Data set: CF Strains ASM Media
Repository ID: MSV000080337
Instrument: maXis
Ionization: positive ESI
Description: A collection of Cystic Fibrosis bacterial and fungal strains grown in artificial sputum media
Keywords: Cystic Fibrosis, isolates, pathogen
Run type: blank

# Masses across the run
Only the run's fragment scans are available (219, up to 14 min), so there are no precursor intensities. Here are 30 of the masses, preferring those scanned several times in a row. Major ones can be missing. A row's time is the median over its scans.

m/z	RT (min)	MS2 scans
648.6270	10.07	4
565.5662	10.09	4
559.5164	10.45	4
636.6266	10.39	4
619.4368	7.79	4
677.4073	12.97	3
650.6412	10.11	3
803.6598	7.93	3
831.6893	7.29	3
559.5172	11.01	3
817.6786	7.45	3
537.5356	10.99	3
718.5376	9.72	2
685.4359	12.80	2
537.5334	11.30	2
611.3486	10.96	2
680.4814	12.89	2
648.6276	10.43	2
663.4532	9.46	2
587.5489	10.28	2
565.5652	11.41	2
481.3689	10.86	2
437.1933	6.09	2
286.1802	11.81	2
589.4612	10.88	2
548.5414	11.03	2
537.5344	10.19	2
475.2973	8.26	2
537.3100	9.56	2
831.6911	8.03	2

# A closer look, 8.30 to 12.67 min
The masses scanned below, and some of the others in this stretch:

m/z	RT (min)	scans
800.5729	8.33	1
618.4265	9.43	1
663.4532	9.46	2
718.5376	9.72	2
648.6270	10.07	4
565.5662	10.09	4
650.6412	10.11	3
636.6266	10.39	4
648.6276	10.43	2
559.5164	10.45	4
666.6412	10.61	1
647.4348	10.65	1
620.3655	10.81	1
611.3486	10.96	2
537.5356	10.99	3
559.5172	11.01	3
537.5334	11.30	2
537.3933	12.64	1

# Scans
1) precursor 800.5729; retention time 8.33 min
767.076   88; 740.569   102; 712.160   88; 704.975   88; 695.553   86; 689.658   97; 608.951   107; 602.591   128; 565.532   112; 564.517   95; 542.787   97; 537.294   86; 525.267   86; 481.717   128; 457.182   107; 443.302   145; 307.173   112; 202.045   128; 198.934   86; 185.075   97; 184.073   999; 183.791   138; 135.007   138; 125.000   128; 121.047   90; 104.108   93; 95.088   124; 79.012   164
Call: Tentatively the lipid PC 36:3;O (C44H82NO9P, [M+H]+). A better scan would help confirm this.
Assigned peaks:
695.553 = C38H80O8P+
565.532 = C40H69O+
564.517 = C32H71NO4P+
184.073 = C5H15NO4P+
125.000 = C2H6O4P+
104.108 = C5H14NO+

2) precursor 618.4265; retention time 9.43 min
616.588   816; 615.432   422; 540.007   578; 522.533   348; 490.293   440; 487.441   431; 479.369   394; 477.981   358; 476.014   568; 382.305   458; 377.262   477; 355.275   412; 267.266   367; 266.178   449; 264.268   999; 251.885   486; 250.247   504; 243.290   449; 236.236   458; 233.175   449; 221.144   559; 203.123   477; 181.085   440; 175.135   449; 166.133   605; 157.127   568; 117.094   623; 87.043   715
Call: Tentative composition C32H60NO10+. This spectrum alone may not be enough to confirm it.

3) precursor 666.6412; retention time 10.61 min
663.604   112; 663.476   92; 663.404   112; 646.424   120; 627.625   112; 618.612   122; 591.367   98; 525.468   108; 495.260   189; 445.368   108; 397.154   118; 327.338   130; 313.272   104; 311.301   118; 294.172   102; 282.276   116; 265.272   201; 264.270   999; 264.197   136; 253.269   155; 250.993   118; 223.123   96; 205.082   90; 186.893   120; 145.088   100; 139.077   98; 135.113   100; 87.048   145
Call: Probably Cer 42:1;O3, C42H83NO4, as [M+H]+. Much of the strong signal is not assigned to this ion.

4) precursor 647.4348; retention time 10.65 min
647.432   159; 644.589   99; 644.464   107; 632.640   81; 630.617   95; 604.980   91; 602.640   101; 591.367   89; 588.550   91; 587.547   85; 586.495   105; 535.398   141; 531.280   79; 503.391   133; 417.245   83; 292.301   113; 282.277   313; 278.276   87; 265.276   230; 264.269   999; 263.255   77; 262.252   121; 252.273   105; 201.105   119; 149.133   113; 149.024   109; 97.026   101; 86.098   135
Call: Small ions: 149.133 C11H17+, 86.098 C5H12N+.

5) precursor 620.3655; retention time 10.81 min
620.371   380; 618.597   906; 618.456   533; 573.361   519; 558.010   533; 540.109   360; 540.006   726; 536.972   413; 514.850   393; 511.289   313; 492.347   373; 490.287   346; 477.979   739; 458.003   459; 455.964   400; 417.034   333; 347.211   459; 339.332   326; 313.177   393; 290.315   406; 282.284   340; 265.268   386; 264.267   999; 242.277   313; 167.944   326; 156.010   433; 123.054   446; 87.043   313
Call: Tentative composition C30H54NO12+. This spectrum alone may not be enough to confirm it. Much of the strong signal is not assigned to this ion.

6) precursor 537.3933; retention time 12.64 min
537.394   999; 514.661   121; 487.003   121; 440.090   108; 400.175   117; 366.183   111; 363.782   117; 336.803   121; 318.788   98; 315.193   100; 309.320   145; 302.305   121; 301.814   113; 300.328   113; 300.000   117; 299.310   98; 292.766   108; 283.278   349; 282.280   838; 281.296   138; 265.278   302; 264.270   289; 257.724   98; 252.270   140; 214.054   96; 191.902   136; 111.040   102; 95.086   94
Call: Small ions: 95.086 C7H11+.

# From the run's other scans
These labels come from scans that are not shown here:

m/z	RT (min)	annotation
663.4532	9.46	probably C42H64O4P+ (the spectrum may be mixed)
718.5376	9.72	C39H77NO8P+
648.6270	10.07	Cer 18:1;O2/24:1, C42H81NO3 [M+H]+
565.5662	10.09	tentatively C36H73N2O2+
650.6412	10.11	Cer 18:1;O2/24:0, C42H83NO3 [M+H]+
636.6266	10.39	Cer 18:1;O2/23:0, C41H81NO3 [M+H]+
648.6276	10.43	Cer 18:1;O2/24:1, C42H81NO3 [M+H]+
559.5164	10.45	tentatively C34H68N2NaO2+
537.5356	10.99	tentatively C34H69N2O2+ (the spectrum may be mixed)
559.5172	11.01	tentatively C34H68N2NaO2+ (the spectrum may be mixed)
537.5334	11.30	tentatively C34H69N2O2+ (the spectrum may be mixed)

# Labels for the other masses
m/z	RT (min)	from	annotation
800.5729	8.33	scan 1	tentatively PC 36:3;O, C44H82NO9P [M+H]+
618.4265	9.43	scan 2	tentatively C32H60NO10+
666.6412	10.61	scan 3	likely Cer 42:1;O3, C42H83NO4 [M+H]+ (the spectrum may be mixed)
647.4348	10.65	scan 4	no label
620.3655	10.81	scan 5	tentatively C30H54NO12+ (the spectrum may be mixed)
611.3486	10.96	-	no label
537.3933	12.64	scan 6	no label